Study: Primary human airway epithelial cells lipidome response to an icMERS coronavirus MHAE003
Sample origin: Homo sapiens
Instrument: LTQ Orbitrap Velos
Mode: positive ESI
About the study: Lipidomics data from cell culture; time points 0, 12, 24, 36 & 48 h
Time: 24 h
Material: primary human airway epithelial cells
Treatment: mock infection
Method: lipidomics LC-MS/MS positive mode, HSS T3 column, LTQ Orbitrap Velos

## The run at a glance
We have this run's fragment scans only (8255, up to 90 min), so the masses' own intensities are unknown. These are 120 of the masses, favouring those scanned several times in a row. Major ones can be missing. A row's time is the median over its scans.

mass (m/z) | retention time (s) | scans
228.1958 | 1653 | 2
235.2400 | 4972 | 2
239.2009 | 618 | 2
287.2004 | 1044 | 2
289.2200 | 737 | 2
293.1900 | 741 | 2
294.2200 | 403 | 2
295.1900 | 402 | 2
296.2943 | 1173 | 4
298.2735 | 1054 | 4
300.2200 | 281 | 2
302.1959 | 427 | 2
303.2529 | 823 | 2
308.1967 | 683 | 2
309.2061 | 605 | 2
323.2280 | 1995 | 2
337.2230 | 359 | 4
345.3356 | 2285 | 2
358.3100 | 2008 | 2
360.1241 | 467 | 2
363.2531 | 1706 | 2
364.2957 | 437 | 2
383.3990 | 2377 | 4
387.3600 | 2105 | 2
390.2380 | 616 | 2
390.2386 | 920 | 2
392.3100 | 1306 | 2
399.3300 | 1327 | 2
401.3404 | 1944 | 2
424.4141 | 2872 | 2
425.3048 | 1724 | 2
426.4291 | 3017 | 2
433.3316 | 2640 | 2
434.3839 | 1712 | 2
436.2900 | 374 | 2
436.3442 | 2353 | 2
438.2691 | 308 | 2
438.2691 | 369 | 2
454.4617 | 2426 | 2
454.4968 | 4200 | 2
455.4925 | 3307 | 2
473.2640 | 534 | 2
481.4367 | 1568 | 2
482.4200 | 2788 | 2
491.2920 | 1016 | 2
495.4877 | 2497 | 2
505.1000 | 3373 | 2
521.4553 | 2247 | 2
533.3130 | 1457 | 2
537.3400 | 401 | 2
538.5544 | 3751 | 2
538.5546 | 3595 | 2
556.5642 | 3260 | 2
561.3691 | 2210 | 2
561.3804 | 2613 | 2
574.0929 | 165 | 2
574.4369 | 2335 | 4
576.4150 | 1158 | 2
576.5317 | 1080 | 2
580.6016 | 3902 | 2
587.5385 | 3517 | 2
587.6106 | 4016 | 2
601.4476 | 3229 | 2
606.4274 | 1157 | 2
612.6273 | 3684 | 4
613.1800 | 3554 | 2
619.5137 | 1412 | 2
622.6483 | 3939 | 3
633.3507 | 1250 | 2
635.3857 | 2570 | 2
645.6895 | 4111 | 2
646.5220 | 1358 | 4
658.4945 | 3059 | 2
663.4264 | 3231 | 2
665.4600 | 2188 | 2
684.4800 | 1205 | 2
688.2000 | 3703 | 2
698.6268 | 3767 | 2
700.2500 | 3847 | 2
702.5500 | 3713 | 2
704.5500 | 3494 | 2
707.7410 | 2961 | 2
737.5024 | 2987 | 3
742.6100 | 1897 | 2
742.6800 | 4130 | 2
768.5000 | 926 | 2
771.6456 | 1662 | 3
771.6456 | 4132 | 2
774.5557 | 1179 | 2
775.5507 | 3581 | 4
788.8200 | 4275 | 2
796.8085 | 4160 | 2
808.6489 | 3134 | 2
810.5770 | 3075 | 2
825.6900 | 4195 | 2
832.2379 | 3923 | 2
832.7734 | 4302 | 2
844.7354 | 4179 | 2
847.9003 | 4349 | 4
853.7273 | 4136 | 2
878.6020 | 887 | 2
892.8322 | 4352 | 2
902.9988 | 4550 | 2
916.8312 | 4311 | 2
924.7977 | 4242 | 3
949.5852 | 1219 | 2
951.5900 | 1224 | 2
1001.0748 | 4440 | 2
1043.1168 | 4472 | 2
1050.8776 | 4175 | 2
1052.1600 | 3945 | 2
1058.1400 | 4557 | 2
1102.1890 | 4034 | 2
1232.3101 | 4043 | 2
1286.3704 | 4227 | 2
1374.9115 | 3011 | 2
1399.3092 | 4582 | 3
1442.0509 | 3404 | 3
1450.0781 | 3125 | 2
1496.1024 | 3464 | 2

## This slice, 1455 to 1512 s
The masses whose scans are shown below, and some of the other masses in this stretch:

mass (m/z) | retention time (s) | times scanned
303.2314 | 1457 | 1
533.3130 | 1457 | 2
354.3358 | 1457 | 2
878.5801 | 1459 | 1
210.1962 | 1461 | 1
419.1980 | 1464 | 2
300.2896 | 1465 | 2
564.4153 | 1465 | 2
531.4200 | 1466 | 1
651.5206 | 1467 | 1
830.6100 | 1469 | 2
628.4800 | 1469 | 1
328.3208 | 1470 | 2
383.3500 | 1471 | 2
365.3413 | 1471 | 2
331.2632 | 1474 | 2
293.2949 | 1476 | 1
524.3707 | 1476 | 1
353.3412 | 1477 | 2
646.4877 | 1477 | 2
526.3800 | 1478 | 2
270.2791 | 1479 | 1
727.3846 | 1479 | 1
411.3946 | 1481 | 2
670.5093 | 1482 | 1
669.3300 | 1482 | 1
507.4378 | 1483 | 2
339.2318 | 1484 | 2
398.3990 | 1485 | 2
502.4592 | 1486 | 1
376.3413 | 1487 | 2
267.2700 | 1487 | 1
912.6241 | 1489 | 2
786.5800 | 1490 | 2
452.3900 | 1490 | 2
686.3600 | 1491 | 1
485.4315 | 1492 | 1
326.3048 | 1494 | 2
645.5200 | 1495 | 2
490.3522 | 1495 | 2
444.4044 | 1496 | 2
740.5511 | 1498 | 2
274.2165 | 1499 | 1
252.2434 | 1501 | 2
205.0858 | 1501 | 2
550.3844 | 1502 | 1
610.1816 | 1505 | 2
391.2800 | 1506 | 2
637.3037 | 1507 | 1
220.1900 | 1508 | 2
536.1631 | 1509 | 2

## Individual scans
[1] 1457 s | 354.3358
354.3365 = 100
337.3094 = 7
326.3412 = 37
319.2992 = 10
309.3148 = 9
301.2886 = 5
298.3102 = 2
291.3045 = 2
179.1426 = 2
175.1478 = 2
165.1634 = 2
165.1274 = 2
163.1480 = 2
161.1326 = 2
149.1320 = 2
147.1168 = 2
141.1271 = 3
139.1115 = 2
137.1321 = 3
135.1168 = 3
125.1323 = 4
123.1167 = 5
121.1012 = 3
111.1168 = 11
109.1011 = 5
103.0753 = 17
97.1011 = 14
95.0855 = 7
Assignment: Ion formula C22H44NO2+; adduct and structure open. Estimated probability 0.99.
Peak formulas, by exact mass: m/z 95.0855 C7H11+ | m/z 97.1011 C7H13+ | m/z 103.0753 C5H11O2+ | m/z 109.1011 C8H13+ | m/z 111.1168 C8H15+ | m/z 121.1012 C9H13+ | m/z 123.1167 C9H15+ | m/z 125.1323 C9H17+ | m/z 135.1168 C10H15+ | m/z 137.1321 C10H17+ | m/z 139.1115 C9H15O+ | m/z 141.1271 C9H17O+ | m/z 147.1168 C11H15+ | m/z 149.1320 C11H17+ | m/z 161.1326 C12H17+ | m/z 163.1480 C12H19+ | m/z 165.1274 C11H17O+ | m/z 165.1634 C12H21+ | m/z 175.1478 C13H19+ | m/z 179.1426 C12H19O+ | m/z 291.3045 C21H39+ (loss of CH5NO2) | m/z 298.3102 C19H40NO+ (loss of C3H4O) | m/z 301.2886 C22H37+ (loss of 2 H2O + NH3) | m/z 309.3148 C21H41O+ (loss of CH3NO) | m/z 319.2992 C22H39O+ (loss of H2O + NH3) | m/z 326.3412 C21H44NO+ (loss of CO) | m/z 337.3094 C22H41O2+ (loss of NH3) | m/z 354.3365 C22H44NO2+ precursor

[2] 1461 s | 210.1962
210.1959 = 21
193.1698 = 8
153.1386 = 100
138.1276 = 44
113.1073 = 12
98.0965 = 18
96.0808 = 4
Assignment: Ion C12H24N3+, likely [M+H]+ of C12H23N3; structure open. Estimated probability 0.85.
Peak formulas, by exact mass: m/z 96.0808 C6H10N+ | m/z 98.0965 C6H12N+ | m/z 113.1073 C6H13N2+ (loss of C6H11N) | m/z 138.1276 C9H16N+ (loss of C3H8N2) | m/z 153.1386 C9H17N2+ (loss of C3H7N) | m/z 193.1698 C12H21N2+ (loss of NH3) | m/z 210.1959 C12H24N3+ precursor

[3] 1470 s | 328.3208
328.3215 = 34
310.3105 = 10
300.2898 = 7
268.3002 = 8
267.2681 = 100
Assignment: Ion formula C20H42NO2+; adduct and structure open. Estimated probability 1.00.
Peak formulas, by exact mass: m/z 267.2681 C18H35O+ (loss of C2H7NO) | m/z 268.3002 C18H38N+ (loss of C2H4O2) | m/z 300.2898 C18H38NO2+ (loss of C2H4) | m/z 310.3105 C20H40NO+ (loss of H2O) | m/z 328.3215 C20H42NO2+ precursor

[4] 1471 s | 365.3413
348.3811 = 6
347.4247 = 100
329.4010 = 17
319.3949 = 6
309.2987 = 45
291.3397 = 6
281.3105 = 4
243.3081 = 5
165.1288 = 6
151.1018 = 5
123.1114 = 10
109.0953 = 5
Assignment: Ion formula C24H45O2+; adduct and structure open. This scan alone may not settle the call. Much of the strong signal is not assigned to this ion.

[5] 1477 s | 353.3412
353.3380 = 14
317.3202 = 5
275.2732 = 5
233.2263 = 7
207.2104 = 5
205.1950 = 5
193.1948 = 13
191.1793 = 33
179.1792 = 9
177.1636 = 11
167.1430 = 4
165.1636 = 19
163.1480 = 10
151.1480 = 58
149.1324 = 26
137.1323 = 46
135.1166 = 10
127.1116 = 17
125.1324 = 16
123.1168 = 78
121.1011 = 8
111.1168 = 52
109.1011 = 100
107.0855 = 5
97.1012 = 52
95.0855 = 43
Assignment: Ion C23H45O2+, likely [M+H]+ of C23H44O2; structure open. Estimated probability 0.93.
Peak formulas, by exact mass: m/z 95.0855 C7H11+ | m/z 97.1012 C7H13+ | m/z 107.0855 C8H11+ | m/z 109.1011 C8H13+ | m/z 111.1168 C8H15+ | m/z 121.1011 C9H13+ | m/z 123.1168 C9H15+ | m/z 125.1324 C9H17+ | m/z 127.1116 C8H15O+ | m/z 135.1166 C10H15+ | m/z 137.1323 C10H17+ | m/z 149.1324 C11H17+ | m/z 151.1480 C11H19+ | m/z 163.1480 C12H19+ | m/z 165.1636 C12H21+ | m/z 167.1430 C11H19O+ | m/z 177.1636 C13H21+ | m/z 179.1792 C13H23+ | m/z 191.1793 C14H23+ | m/z 193.1948 C14H25+ | m/z 207.2104 C15H27+ | m/z 275.2732 C20H35+ | m/z 317.3202 C23H41+ (loss of 2 H2O) | m/z 353.3380 C23H45O2+ precursor

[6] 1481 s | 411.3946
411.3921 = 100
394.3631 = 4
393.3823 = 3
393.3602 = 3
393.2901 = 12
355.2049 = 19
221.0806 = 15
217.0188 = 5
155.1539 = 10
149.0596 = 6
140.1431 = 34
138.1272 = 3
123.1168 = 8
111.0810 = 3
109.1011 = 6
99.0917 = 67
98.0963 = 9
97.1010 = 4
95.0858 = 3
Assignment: Tentative formulas, best first: C25H51N2O2+ 0.79. Top candidate: [M+H]+ of C25H50N2O2. Assuming C25H51N2O2+: peaks explained: 393.3823 C25H49N2O+, 155.1539 C9H19N2+, 140.1431 C9H18N+, 138.1272 C9H16N+, 123.1168 C9H15+, 111.0810 C7H11O+, 109.1011 C8H13+, 99.0917 C5H11N2+, 98.0963 C6H12N+, 97.1010 C7H13+, 95.0858 C7H11+. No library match.

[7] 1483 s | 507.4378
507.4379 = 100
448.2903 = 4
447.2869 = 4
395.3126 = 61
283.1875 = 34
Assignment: Tentative formulas, best first: C30H60NaO4+ 0.14. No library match.

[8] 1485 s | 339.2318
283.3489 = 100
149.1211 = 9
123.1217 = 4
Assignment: Ion formula C23H31O2+; adduct and structure open. This scan alone may not settle the call. Much of the strong signal is not assigned to this ion.

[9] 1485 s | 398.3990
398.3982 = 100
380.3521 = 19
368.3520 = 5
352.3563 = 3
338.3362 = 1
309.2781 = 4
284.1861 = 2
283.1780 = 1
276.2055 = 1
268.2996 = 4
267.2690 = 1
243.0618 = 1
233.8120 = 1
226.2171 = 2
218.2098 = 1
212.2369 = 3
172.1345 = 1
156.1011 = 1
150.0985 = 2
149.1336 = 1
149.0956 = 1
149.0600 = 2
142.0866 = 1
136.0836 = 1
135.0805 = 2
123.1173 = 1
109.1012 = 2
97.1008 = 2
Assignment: Ion formula probably C25H52NO2+. This scan alone may not settle the call.

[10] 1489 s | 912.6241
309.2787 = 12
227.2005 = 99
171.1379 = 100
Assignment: Ion formula probably C46H90NO16+. Estimated probability 0.57.
Peak formulas, by exact mass: m/z 171.1379 C10H19O2+ | m/z 227.2005 C14H27O2+ | m/z 309.2787 C20H37O2+

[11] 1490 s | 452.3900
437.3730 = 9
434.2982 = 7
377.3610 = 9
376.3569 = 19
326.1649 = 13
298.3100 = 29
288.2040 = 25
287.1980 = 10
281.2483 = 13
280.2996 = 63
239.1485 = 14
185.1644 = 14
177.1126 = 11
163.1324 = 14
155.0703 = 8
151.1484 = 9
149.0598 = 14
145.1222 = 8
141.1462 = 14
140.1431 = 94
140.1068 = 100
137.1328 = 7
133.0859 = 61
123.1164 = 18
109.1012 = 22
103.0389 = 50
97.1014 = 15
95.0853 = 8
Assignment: Ion formula probably C24H54NO6+. Estimated probability 0.77.
Peak formulas, by exact mass: m/z 95.0853 C7H11+ | m/z 97.1014 C7H13+ | m/z 103.0389 C4H7O3+ | m/z 109.1012 C8H13+ | m/z 123.1164 C9H15+ | m/z 137.1328 C10H17+ | m/z 145.1222 C8H17O2+ | m/z 151.1484 C11H19+ | m/z 155.0703 C8H11O3+ | m/z 163.1324 C8H19O3+ | m/z 239.1485 C10H23O6+

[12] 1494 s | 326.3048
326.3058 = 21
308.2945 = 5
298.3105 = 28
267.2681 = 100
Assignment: Ion C20H40NO2+, likely [M+H]+ of C20H39NO2; structure open. Estimated probability 0.74.
Peak formulas, by exact mass: m/z 267.2681 C18H35O+ (loss of C2H5NO) | m/z 298.3105 C19H40NO+ (loss of CO) | m/z 308.2945 C20H38NO+ (loss of H2O) | m/z 326.3058 C20H40NO2+ precursor
Candidates for C20H39NO2 [M+H]+, with the chance of each: N-(2-oxoethyl)octadecanamide, CCCCCCCCCCCCCCCCCC(=O)NCC=O 20% | not listed 80%

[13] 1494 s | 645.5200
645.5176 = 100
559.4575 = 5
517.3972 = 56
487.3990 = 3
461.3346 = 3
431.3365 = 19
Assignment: Likely inorganic or metal-containing ion. This scan alone may not settle the call. Estimated probability 0.78.

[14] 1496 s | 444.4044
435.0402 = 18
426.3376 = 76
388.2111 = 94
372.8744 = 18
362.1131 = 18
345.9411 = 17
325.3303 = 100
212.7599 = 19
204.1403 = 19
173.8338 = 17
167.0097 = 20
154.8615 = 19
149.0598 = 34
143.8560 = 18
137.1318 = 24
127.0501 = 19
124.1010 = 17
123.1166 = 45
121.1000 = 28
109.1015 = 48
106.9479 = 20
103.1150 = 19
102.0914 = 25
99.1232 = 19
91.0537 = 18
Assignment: Ion formula probably C26H54NO4+.

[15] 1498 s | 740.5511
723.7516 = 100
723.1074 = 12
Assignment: Ion formula C38H78NO12+; adduct and structure open. This scan alone may not settle the call. Much of the strong signal is not assigned to this ion.

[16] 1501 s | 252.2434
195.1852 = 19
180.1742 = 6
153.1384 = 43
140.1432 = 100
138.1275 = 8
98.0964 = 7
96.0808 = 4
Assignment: Ion C15H30N3+, likely [M+H]+ of C15H29N3; structure open. Estimated probability 0.98.
Peak formulas, by exact mass: m/z 96.0808 C6H10N+ | m/z 98.0964 C6H12N+ | m/z 138.1275 C9H16N+ | m/z 140.1432 C9H18N+ | m/z 153.1384 C9H17N2+ (loss of C6H13N) | m/z 180.1742 C12H22N+ (loss of C3H8N2) | m/z 195.1852 C12H23N2+ (loss of C3H7N)

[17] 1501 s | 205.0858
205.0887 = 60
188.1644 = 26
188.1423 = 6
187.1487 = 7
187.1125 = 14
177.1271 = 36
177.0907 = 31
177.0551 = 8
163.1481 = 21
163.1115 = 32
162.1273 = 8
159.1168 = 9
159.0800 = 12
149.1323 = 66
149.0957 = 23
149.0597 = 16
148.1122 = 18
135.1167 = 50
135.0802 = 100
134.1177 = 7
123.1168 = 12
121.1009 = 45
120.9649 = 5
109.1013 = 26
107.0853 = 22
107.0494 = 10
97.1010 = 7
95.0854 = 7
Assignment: Ion formula C12H13O3+; adduct and structure open.

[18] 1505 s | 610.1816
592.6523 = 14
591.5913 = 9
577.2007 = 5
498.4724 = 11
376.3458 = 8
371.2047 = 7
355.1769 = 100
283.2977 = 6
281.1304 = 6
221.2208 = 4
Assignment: Likely siloxane background ion. This scan alone may not settle the call. Estimated probability 0.93.

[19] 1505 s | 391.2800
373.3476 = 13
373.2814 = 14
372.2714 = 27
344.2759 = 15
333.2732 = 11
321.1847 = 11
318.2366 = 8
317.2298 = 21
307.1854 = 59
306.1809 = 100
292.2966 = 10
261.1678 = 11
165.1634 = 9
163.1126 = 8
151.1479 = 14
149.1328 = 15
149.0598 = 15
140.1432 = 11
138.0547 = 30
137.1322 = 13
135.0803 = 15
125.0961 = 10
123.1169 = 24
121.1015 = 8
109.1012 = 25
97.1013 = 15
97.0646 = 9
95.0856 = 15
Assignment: Small ions: 165.1634 C12H21+, 163.1126 C11H15O+, 151.1479 C11H19+, 149.1328 C11H17+, 140.1432 C9H18N+, 137.1322 C10H17+, 123.1169 C9H15+, 121.1015 C9H13+, 109.1012 C8H13+, 97.1013 C7H13+, 95.0856 C7H11+. Formula: undetermined. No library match.

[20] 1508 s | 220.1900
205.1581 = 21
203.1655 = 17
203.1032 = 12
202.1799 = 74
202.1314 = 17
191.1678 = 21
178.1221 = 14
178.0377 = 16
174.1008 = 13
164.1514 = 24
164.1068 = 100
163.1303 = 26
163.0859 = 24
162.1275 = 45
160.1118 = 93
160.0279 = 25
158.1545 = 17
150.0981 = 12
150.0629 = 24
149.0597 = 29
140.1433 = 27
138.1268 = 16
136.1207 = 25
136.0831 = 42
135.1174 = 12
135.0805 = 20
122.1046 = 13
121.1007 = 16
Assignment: Neutral losses: H2O to 202.1799. Small ions: 158.1545 C9H20NO+. Formula: undetermined. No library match.

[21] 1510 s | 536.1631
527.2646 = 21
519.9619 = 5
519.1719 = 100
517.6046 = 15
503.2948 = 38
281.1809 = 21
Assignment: Likely siloxane background ion. This scan alone may not settle the call. Estimated probability 0.93.

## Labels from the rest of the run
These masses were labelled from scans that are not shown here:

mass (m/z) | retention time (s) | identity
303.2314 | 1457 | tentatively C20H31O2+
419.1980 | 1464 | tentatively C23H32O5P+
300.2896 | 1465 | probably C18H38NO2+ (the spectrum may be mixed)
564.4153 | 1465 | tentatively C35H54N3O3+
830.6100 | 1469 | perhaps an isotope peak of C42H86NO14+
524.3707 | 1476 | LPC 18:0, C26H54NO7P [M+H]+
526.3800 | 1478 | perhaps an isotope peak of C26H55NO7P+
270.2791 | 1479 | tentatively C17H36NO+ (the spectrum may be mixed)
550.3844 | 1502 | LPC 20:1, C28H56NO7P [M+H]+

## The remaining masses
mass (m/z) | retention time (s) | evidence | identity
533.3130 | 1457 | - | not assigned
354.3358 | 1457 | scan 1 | C22H44NO2+
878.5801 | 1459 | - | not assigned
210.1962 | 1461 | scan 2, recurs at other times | probably C12H23N3 [M+H]+ (perhaps background, or a peak's tail)
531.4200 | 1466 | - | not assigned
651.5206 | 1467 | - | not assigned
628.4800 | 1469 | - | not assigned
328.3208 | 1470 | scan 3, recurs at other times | C20H42NO2+ (perhaps background, or a peak's tail)
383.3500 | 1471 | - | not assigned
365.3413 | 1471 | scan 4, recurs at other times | probably C24H45O2+ (the spectrum may be mixed) (perhaps background, or a peak's tail)
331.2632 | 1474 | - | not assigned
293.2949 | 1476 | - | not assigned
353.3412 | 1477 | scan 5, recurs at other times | probably C23H44O2 [M+H]+ (perhaps background, or a peak's tail)
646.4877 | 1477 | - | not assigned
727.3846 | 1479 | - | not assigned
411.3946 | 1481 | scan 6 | not assigned
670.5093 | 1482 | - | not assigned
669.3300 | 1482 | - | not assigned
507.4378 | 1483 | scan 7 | not assigned
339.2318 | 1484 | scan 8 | probably C23H31O2+ (the spectrum may be mixed)
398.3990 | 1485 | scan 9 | tentatively C25H52NO2+
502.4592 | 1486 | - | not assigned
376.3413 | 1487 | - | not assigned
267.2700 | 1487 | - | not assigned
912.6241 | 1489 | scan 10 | tentatively C46H90NO16+
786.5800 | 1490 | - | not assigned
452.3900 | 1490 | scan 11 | tentatively C24H54NO6+
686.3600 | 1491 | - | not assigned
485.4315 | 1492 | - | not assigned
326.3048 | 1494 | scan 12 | probably C20H39NO2 [M+H]+
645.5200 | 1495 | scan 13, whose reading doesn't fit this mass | not assigned
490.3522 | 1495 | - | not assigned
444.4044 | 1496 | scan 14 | tentatively C26H54NO4+
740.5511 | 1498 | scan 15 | probably C38H78NO12+ (the spectrum may be mixed)
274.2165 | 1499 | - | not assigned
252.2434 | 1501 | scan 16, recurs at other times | probably C15H29N3 [M+H]+ (perhaps background, or a peak's tail)
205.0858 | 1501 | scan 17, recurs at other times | probably C12H13O3+ (perhaps background, or a peak's tail)
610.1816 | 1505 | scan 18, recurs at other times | probably a siloxane background ion (perhaps background, or a peak's tail)
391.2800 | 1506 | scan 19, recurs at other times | not assigned (perhaps background, or a peak's tail)
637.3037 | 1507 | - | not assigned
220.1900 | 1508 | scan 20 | not assigned
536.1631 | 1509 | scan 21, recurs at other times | probably a siloxane background ion (perhaps background, or a peak's tail)